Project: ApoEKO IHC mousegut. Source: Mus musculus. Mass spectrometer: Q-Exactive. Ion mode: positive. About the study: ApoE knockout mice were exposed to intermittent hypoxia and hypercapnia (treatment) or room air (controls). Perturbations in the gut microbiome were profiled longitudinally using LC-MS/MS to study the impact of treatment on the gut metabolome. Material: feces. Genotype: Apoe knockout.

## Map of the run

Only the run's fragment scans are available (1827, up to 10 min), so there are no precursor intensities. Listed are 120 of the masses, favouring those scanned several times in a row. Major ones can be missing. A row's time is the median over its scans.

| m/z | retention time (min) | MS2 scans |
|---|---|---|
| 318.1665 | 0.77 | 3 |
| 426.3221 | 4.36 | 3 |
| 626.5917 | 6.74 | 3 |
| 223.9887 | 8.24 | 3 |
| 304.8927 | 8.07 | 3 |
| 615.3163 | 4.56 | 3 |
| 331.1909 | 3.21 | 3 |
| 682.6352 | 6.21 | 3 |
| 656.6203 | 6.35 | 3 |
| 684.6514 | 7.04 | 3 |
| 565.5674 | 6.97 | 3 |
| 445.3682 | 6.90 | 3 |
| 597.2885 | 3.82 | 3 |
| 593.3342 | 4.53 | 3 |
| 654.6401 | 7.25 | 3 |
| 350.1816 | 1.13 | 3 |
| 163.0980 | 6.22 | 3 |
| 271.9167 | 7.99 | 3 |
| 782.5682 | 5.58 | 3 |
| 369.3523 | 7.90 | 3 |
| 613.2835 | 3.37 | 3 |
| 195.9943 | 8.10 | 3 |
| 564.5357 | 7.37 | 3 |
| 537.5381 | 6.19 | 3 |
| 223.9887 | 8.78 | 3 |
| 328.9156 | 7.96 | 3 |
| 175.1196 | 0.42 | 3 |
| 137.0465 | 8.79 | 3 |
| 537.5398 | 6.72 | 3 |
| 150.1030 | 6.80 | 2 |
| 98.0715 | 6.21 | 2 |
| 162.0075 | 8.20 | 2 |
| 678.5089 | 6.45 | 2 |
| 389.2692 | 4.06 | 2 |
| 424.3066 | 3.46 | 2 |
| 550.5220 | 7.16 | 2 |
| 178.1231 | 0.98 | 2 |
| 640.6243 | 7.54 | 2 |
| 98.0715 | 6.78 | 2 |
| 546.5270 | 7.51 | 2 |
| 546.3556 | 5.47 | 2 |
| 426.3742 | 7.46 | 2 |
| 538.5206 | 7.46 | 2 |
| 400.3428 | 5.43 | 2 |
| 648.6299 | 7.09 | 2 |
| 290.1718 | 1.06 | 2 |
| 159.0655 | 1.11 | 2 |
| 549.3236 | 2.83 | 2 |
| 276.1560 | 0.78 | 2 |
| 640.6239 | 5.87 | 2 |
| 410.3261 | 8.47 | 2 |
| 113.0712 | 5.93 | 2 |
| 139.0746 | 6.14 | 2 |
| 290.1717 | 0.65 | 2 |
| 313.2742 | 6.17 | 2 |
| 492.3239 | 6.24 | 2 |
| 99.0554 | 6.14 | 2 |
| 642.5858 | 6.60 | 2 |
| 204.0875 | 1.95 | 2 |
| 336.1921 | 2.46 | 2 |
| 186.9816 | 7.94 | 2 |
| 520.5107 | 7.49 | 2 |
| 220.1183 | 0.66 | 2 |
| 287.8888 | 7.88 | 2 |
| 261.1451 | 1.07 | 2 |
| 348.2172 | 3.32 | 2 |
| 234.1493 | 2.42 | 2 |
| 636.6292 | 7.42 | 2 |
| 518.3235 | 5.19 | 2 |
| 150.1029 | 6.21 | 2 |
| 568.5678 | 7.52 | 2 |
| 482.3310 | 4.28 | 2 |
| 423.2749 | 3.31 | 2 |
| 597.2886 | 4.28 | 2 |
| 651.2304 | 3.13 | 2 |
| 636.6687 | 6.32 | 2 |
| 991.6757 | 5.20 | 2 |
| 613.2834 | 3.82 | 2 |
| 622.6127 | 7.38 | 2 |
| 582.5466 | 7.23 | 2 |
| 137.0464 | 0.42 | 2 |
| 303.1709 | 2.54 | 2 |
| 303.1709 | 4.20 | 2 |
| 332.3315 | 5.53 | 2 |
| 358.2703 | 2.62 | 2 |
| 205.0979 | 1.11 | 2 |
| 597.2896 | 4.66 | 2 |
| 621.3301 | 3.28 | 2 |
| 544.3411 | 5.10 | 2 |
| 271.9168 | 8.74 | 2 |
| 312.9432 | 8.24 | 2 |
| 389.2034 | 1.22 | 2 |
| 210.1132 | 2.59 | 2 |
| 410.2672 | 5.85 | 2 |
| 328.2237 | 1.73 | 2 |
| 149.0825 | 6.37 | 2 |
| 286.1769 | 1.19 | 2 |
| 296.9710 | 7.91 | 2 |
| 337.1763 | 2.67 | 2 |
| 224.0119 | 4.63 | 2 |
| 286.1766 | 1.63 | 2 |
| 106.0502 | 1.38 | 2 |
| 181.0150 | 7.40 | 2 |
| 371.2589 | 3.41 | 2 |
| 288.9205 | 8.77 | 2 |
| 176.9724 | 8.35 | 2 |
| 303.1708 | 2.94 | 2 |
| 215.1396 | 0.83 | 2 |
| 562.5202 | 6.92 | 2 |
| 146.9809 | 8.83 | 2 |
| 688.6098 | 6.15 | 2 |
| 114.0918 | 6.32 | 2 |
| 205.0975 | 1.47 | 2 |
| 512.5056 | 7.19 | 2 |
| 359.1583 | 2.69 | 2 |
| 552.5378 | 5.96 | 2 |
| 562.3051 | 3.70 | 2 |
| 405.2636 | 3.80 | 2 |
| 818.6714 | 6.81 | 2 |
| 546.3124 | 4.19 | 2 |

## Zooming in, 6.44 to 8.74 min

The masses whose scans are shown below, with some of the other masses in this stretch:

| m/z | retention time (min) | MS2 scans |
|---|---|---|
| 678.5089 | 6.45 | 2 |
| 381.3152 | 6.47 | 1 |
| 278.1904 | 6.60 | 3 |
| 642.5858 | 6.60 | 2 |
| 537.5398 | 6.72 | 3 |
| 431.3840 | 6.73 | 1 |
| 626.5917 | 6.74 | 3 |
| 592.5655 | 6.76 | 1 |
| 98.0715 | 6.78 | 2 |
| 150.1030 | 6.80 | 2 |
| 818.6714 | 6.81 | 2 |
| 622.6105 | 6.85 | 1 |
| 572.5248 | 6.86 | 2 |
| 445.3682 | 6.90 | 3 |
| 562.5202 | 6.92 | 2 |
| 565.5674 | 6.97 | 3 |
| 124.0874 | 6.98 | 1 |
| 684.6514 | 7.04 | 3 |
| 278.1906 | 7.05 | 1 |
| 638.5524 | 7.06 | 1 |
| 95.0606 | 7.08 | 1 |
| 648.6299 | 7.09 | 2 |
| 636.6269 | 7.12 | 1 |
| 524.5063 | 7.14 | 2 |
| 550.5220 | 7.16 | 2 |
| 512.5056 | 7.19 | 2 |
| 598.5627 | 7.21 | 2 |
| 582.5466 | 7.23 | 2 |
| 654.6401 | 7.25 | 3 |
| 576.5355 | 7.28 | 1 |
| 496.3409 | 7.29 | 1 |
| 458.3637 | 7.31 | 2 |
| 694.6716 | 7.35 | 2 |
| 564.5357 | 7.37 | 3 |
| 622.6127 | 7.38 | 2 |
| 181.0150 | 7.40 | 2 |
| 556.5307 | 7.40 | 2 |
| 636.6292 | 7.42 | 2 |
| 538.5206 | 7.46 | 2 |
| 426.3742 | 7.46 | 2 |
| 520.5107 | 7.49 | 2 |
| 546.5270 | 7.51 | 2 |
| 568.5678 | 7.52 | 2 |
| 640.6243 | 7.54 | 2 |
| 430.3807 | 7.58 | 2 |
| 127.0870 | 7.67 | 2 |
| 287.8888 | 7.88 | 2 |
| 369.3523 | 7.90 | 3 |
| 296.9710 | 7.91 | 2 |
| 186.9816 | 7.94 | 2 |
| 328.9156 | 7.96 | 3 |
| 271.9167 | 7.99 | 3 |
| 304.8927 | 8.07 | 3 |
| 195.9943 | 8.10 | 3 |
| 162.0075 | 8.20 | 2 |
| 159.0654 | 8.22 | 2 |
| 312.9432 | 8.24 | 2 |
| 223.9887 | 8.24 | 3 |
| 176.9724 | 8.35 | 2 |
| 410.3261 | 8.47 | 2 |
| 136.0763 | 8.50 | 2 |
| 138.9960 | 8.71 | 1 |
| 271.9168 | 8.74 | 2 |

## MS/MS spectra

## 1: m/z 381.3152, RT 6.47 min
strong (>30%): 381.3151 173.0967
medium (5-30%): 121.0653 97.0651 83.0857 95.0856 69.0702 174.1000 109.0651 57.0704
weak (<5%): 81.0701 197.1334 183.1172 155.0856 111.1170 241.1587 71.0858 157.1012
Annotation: Ion formula probably C27H41O+. A better scan would help confirm this. Confidence 0.72.
Fragment ions: 57.0704: C4H9+ | 69.0702: C5H9+ | 71.0858: C5H11+ | 81.0701: C6H9+ | 83.0857: C6H11+ | 95.0856: C7H11+ | 97.0651: C6H9O+ | 109.0651: C7H9O+ | 111.1170: C8H15+ | 121.0653: C8H9O+ | 155.0856: C12H11+ | 157.1012: C12H13+ | 173.0967: C12H13O+ | 183.1172: C14H15+ | 197.1334: C15H17+ | 241.1587: C17H21O+ | 381.3151: C27H41O+ precursor

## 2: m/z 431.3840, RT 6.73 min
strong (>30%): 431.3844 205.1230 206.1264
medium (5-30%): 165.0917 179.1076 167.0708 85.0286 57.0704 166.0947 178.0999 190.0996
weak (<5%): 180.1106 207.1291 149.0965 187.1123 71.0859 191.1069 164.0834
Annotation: Fragments with one fitting formula: 149.0965 C10H13O+, 85.0286 C4H5O2+, 57.0704 C4H9+. Ranked ion formulas (unconfirmed): C24H51N2O4+ 0.32.

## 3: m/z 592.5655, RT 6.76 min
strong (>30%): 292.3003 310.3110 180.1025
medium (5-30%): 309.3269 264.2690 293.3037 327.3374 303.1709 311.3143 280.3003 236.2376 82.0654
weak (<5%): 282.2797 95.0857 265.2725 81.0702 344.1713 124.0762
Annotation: Tentatively the lipid Cer 38:2;O2 (C38H73NO3, [M+H]+). Confidence 0.53.
Fragment ions: 82.0654: C5H8N+ | 180.1025: C10H14NO2+ | 236.2376: C16H30N+ | 264.2690: C18H34N+ | 280.3003: C19H38N+ | 282.2797: C18H36NO+ | 292.3003: C20H38N+ | 310.3110: C20H40NO+

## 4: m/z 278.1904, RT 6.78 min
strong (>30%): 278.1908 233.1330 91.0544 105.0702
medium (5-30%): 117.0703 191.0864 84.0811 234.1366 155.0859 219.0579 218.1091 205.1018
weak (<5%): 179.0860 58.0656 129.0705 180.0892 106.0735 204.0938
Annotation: Composition C20H24N+; not identified further. Confidence 1.00.
Fragment ions: 58.0656: C3H8N+ | 84.0811: C5H10N+ | 91.0544: C7H7+ | 105.0702: C8H9+ | 117.0703: C9H9+ | 129.0705: C10H9+ | 155.0859: C12H11+ | 179.0860: C14H11+ | 191.0864: C15H11+ | 205.1018: C16H13+ | 218.1091: C17H14+• | 233.1330: C18H17+ | 278.1908: C20H24N+ precursor

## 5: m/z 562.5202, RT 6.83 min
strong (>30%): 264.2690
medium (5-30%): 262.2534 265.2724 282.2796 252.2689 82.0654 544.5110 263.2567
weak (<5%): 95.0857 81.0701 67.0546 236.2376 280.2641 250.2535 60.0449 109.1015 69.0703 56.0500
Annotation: Cer 18:1;O2/18:2, C36H67NO3, [M+H]+; ceramide by its class-specific fragments.
Fragment ions: 67.0546: C5H7+ | 81.0701: C6H9+ | 82.0654: C5H8N+ | 95.0857: C7H11+ | 252.2689: C17H34N+ | 262.2534: C18H32N+ | 264.2690: C18H34N+ | 282.2796: C18H36NO+ | 544.5110: C36H66NO2+

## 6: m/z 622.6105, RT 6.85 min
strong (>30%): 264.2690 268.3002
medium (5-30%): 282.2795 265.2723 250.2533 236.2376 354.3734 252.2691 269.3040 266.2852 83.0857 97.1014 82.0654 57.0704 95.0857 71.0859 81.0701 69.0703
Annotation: Likely formula C40H79NO3 ([M+H]+, ion C40H80NO3+). Confidence 0.95.
Fragment ions: 57.0704: C4H9+ | 69.0703: C5H9+ | 71.0859: C5H11+ | 81.0701: C6H9+ | 82.0654: C5H8N+ | 83.0857: C6H11+ | 95.0857: C7H11+ | 97.1014: C7H13+ | 236.2376: C16H30N+ | 250.2533: C17H32N+ | 252.2691: C17H34N+ | 264.2690: C18H34N+ | 266.2852: C18H36N+ | 268.3002: C18H38N+ | 282.2795: C18H36NO+ | 354.3734: C23H48NO+

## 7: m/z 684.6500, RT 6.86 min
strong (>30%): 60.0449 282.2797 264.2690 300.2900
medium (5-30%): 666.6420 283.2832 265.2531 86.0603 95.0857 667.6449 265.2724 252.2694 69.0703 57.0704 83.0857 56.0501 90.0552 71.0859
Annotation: Composition C42H86NO5+; not identified further. Confidence 1.00. Class: Sphingolipids.
Fragment ions: 56.0501: C3H6N+ | 57.0704: C4H9+ | 60.0449: C2H6NO+ | 69.0703: C5H9+ | 71.0859: C5H11+ | 83.0857: C6H11+ | 86.0603: C4H8NO+ | 90.0552: C3H8NO2+ | 95.0857: C7H11+ | 252.2694: C17H34N+ | 264.2690: C18H34N+ | 265.2531: C18H33O+ | 282.2797: C18H36NO+ | 300.2900: C18H38NO2+ | 666.6420: C42H84NO4+

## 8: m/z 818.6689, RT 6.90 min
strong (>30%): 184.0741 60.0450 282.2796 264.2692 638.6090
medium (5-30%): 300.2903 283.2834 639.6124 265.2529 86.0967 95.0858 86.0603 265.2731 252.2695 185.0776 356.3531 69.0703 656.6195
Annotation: [M+H]+ of PC 38:0, C46H92NO8P (rule-based lipid annotation).
Fragment ions: 60.0450: C2H6NO+ | 69.0703: C5H9+ | 86.0603: C4H8NO+ | 86.0967: C5H12N+ | 95.0858: C7H11+ | 184.0741: C5H15NO4P+ | 252.2695: C17H34N+ | 264.2692: C18H34N+ | 265.2529: C18H33O+ | 282.2796: C18H36NO+ | 300.2903: C18H38NO2+ | 356.3531: C22H46NO2+ | 638.6090: C40H80NO4+ | 656.6195: C40H82NO5+

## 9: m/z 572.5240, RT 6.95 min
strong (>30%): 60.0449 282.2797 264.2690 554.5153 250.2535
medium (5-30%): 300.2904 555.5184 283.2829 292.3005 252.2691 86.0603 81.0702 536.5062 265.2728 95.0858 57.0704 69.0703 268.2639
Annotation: Composition C34H70NO5+; not identified further. Confidence 1.00. Class: Sphingolipids.
Fragment ions: 57.0704: C4H9+ | 60.0449: C2H6NO+ | 69.0703: C5H9+ | 81.0702: C6H9+ | 86.0603: C4H8NO+ | 95.0858: C7H11+ | 250.2535: C17H32N+ | 252.2691: C17H34N+ | 264.2690: C18H34N+ | 268.2639: C17H34NO+ | 282.2797: C18H36NO+ | 292.3005: C20H38N+ | 300.2904: C18H38NO2+ | 536.5062: C34H66NO3+ | 554.5153: C34H68NO4+

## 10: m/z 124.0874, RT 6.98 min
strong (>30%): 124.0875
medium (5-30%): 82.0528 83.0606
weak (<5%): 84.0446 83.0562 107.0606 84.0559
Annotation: Composition C6H10N3+; not identified further. Confidence 0.99.
Fragment ions: 83.0606: C4H7N2+ | 84.0559: C3H6N3+ | 107.0606: C6H7N2+ | 124.0875: C6H10N3+ precursor

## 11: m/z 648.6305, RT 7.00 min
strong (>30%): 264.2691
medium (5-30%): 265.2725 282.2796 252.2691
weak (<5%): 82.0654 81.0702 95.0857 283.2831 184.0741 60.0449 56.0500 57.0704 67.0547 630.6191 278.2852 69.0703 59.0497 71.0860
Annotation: Lipid: Cer 18:1;O2/24:1 (C42H81NO3, [M+H]+).
Fragment ions: 82.0654: C5H8N+ | 252.2691: C17H34N+ | 264.2691: C18H34N+ | 282.2796: C18H36NO+

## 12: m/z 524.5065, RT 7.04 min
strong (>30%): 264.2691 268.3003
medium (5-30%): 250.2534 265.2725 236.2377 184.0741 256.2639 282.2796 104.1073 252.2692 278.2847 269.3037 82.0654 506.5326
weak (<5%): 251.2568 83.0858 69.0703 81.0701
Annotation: Cer 18:1;O2/15:0, C33H65NO3, [M+H]+; ceramide by its class-specific fragments.
Fragment ions: 69.0703: C5H9+ | 81.0701: C6H9+ | 82.0654: C5H8N+ | 83.0858: C6H11+ | 236.2377: C16H30N+ | 250.2534: C17H32N+ | 252.2692: C17H34N+ | 256.2639: C16H34NO+ | 264.2691: C18H34N+ | 268.3003: C18H38N+ | 278.2847: C19H36N+ | 282.2796: C18H36NO+

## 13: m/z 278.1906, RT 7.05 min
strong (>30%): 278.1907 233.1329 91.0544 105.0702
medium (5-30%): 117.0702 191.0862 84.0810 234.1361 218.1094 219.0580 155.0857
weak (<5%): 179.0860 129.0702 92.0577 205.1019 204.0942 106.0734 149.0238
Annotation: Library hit: Amitriptyline; C20H23N; [M+H]+; CN(C)CCC=C1c2ccccc2CCc2ccccc21.
Fragment ions: 84.0810: C5H10N+ | 91.0544: C7H7+ benzyl/tropylium | 105.0702: C8H9+ | 117.0702: C9H9+ | 129.0702: C10H9+ | 155.0857: C12H11+ | 179.0860: C14H11+ | 191.0862: C15H11+ | 205.1019: C16H13+ (piece *C=C1c2ccccc2CCc2ccccc21) | 218.1094: C17H14+• | 233.1329: C18H17+ | 278.1907: C20H24N+ precursor

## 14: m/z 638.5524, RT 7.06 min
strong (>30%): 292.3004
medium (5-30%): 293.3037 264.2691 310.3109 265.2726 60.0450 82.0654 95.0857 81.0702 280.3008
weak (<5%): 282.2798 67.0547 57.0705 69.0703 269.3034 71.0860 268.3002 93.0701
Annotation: Best formula C42H71NO3 as [M+H]+; not identified further.
Fragment ions: 57.0705: C4H9+ | 60.0450: C2H6NO+ | 67.0547: C5H7+ | 81.0702: C6H9+ | 82.0654: C5H8N+ | 95.0857: C7H11+ | 264.2691: C18H34N+ | 280.3008: C19H38N+ | 282.2798: C18H36NO+ | 292.3004: C20H38N+ | 310.3109: C20H40NO+

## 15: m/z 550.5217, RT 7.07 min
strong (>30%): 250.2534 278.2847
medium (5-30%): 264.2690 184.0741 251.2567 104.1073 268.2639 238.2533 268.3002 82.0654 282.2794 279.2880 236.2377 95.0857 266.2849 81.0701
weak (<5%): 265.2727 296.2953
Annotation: Likely formula C35H67NO3 ([M+H]+, ion C35H68NO3+). Confidence 0.94.
Fragment ions: 81.0701: C6H9+ | 82.0654: C5H8N+ | 95.0857: C7H11+ | 104.1073: C5H14NO+ | 236.2377: C16H30N+ | 238.2533: C16H32N+ | 250.2534: C17H32N+ | 264.2690: C18H34N+ | 266.2849: C18H36N+ | 268.2639: C17H34NO+ | 268.3002: C18H38N+ | 278.2847: C19H36N+ | 282.2794: C18H36NO+ | 296.2953: C19H38NO+

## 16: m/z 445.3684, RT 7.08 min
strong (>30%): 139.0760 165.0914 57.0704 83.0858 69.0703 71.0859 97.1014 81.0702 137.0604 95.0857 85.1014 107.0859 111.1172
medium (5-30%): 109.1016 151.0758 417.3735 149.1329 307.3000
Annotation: Composition C29H49O3+; not identified further. Confidence 0.98.
Fragment ions: 57.0704: C4H9+ | 69.0703: C5H9+ | 71.0859: C5H11+ | 81.0702: C6H9+ | 83.0858: C6H11+ | 85.1014: C6H13+ | 95.0857: C7H11+ | 97.1014: C7H13+ | 107.0859: C8H11+ | 109.1016: C8H13+ | 111.1172: C8H15+ | 137.0604: C8H9O2+ | 139.0760: C8H11O2+ | 149.1329: C11H17+ | 151.0758: C9H11O2+ | 165.0914: C10H13O2+ | 307.3000: C21H39O+ | 417.3735: C28H49O2+

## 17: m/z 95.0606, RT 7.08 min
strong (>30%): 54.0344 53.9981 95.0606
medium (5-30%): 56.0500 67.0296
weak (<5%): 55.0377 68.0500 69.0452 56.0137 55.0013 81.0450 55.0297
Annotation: Composition C5H7N2+; not identified further. Confidence 1.00.
Fragment ions: 54.0344: C3H4N+ | 56.0500: C3H6N+ | 67.0296: C3H3N2+ | 95.0606: C5H7N2+ precursor

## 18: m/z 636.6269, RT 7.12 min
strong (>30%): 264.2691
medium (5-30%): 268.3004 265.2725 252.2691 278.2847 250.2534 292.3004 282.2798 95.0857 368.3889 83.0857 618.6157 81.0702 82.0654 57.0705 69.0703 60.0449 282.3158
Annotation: Level 3: Cer 18:1;O2/23:0 | C41H81NO3 | [M+H]+.
Fragment ions: 57.0705: C4H9+ | 60.0449: C2H6NO+ | 69.0703: C5H9+ | 81.0702: C6H9+ | 82.0654: C5H8N+ | 83.0857: C6H11+ | 95.0857: C7H11+ | 250.2534: C17H32N+ | 252.2691: C17H34N+ | 264.2691: C18H34N+ | 268.3004: C18H38N+ | 278.2847: C19H36N+ | 282.2798: C18H36NO+ | 282.3158: C19H40N+ | 292.3004: C20H38N+ | 368.3889: C24H50NO+

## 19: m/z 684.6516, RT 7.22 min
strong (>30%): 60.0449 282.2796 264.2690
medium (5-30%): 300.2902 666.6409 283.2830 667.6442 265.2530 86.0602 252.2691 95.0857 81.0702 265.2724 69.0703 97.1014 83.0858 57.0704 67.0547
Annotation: Composition C42H86NO5+; not identified further. Confidence 1.00.
Fragment ions: 57.0704: C4H9+ | 60.0449: C2H6NO+ | 67.0547: C5H7+ | 69.0703: C5H9+ | 81.0702: C6H9+ | 83.0858: C6H11+ | 86.0602: C4H8NO+ | 95.0857: C7H11+ | 97.1014: C7H13+ | 252.2691: C17H34N+ | 264.2690: C18H34N+ | 265.2530: C18H33O+ | 282.2796: C18H36NO+ | 300.2902: C18H38NO2+ | 666.6409: C42H84NO4+

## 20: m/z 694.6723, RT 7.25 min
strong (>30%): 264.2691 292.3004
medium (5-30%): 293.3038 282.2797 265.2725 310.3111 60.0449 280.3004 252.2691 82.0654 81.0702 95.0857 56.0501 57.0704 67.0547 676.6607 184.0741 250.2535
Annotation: Likely formula C44H87NO4 ([M+H]+, ion C44H88NO4+). Confidence 0.93.
Fragment ions: 56.0501: C3H6N+ | 57.0704: C4H9+ | 60.0449: C2H6NO+ | 67.0547: C5H7+ | 81.0702: C6H9+ | 82.0654: C5H8N+ | 95.0857: C7H11+ | 250.2535: C17H32N+ | 252.2691: C17H34N+ | 264.2691: C18H34N+ | 280.3004: C19H38N+ | 282.2797: C18H36NO+ | 292.3004: C20H38N+ | 310.3111: C20H40NO+ | 676.6607: C44H86NO3+

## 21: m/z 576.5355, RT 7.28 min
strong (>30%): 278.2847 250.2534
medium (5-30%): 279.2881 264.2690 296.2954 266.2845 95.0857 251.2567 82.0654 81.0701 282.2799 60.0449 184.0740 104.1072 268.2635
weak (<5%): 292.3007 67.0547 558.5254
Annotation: Likely formula C37H69NO3 ([M+H]+, ion C37H70NO3+). Confidence 0.86.
Fragment ions: 60.0449: C2H6NO+ | 67.0547: C5H7+ | 81.0701: C6H9+ | 82.0654: C5H8N+ | 95.0857: C7H11+ | 104.1072: C5H14NO+ | 250.2534: C17H32N+ | 264.2690: C18H34N+ | 266.2845: C18H36N+ | 268.2635: C17H34NO+ | 278.2847: C19H36N+ | 282.2799: C18H36NO+ | 292.3007: C20H38N+ | 296.2954: C19H38NO+ | 558.5254: C37H68NO2+

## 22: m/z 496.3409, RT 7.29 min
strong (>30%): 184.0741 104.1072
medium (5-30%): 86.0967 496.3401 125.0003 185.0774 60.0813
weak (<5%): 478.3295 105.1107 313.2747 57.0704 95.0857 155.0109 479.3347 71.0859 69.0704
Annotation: Lipid: LPC 16:0 (C24H50NO7P, [M+H]+).
Fragment ions: 60.0813: C3H10N+ | 86.0967: C5H12N+ | 104.1072: C5H14NO+ | 125.0003: C2H6O4P+ | 184.0741: C5H15NO4P+ | 496.3401: C24H51NO7P+ precursor

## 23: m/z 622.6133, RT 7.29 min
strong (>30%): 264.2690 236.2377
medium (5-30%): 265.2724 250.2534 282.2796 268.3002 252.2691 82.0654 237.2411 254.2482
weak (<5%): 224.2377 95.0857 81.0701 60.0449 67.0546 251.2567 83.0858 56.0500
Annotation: ceramide; Cer 40:1;O2; C40H79NO3; [M+H]+. Sum composition; the individual chains are not resolved.
Fragment ions: 60.0449: C2H6NO+ | 81.0701: C6H9+ | 82.0654: C5H8N+ | 95.0857: C7H11+ | 224.2377: C15H30N+ | 236.2377: C16H30N+ | 250.2534: C17H32N+ | 252.2691: C17H34N+ | 254.2482: C16H32NO+ | 264.2690: C18H34N+ | 268.3002: C18H38N+ | 282.2796: C18H36NO+

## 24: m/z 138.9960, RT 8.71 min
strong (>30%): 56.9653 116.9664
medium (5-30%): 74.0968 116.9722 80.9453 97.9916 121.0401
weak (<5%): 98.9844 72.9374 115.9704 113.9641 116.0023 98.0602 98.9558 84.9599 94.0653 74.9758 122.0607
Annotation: Reads as inorganic or metal-containing ion. Confidence 0.80.

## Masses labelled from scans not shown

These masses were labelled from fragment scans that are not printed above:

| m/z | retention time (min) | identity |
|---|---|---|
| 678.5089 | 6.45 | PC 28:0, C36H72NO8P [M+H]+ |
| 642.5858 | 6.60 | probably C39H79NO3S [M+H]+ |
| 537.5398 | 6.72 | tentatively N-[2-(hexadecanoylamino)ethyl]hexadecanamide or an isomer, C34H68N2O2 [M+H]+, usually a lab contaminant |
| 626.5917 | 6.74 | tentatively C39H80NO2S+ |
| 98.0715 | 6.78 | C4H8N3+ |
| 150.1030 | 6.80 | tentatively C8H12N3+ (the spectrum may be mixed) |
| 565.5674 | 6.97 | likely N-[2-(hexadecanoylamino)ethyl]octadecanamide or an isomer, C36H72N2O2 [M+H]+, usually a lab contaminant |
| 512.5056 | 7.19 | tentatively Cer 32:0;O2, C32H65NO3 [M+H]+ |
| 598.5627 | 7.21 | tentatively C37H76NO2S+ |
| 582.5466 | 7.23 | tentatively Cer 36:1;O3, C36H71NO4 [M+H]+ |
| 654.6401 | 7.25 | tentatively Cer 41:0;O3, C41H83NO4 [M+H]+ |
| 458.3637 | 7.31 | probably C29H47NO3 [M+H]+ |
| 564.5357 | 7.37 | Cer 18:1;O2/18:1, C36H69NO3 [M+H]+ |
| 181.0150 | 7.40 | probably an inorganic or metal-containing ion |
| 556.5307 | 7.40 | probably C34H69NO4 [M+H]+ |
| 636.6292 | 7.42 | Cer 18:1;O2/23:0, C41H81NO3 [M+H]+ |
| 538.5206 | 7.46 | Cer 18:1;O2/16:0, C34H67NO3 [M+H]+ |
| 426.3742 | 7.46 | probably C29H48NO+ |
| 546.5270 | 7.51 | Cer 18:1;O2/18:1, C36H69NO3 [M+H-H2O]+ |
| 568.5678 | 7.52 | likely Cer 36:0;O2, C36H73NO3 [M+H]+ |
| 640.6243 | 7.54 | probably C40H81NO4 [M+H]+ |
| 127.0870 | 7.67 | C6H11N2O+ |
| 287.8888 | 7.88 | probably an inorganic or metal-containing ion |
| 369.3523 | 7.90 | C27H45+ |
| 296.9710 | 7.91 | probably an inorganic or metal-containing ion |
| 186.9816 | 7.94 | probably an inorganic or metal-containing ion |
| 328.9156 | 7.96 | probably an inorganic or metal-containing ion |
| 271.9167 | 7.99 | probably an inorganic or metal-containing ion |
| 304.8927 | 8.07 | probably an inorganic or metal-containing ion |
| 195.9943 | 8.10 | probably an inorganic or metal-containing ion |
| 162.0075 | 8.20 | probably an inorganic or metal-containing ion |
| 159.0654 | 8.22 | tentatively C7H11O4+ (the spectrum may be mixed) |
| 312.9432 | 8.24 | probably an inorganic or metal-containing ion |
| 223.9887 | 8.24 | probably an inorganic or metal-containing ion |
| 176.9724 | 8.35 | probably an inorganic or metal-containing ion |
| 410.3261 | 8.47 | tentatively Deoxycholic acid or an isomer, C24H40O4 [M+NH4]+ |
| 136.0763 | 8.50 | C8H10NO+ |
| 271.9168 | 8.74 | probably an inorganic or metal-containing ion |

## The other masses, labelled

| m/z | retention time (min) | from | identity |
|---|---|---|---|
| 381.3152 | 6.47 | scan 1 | tentatively C27H41O+ |
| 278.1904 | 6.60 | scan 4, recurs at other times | C20H24N+ (perhaps background, or a peak's tail) |
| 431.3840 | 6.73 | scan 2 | unlabelled |
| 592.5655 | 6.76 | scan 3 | tentatively Cer 38:2;O2, C38H73NO3 [M+H]+ |
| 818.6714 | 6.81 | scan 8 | PC 38:0, C46H92NO8P [M+H]+ |
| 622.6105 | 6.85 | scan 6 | probably C40H79NO3 [M+H]+ |
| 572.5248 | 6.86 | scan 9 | C34H70NO5+ |
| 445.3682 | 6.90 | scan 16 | C29H49O3+ |
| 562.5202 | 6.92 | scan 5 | Cer 18:1;O2/18:2, C36H67NO3 [M+H]+ |
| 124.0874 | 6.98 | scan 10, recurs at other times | C6H10N3+ (perhaps background, or a peak's tail) |
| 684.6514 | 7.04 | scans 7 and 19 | C42H86NO5+ |
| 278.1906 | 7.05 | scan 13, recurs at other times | putatively Amitriptyline, C20H23N [M+H]+ (perhaps background, or a peak's tail) |
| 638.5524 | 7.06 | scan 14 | probably C42H71NO3 [M+H]+ |
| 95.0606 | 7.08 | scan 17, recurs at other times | C5H7N2+ (perhaps background, or a peak's tail) |
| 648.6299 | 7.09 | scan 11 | Cer 18:1;O2/24:1, C42H81NO3 [M+H]+ |
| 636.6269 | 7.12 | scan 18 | Cer 18:1;O2/23:0, C41H81NO3 [M+H]+ |
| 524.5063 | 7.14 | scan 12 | Cer 18:1;O2/15:0, C33H65NO3 [M+H]+ |
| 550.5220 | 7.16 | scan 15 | probably C35H67NO3 [M+H]+ |
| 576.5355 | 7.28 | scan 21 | probably C37H69NO3 [M+H]+ |
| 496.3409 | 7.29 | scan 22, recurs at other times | LPC 16:0, C24H50NO7P [M+H]+ (perhaps background, or a peak's tail) |
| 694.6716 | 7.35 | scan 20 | probably C44H87NO4 [M+H]+ |
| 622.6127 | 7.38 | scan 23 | Cer 40:1;O2, C40H79NO3 [M+H]+ |
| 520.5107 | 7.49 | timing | probably [M+H-H2O]+ of the molecule that gives 538.5206 (Cer 18:1;O2/16:0) |
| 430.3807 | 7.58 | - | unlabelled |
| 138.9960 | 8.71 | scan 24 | probably an inorganic or metal-containing ion |

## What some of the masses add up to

- At 7.46 min, 2 masses probably come from one molecule, Cer 18:1;O2/16:0 (C34H67NO3): 538.5206 [M+H]+ and 520.5107 [M+H-H2O]+.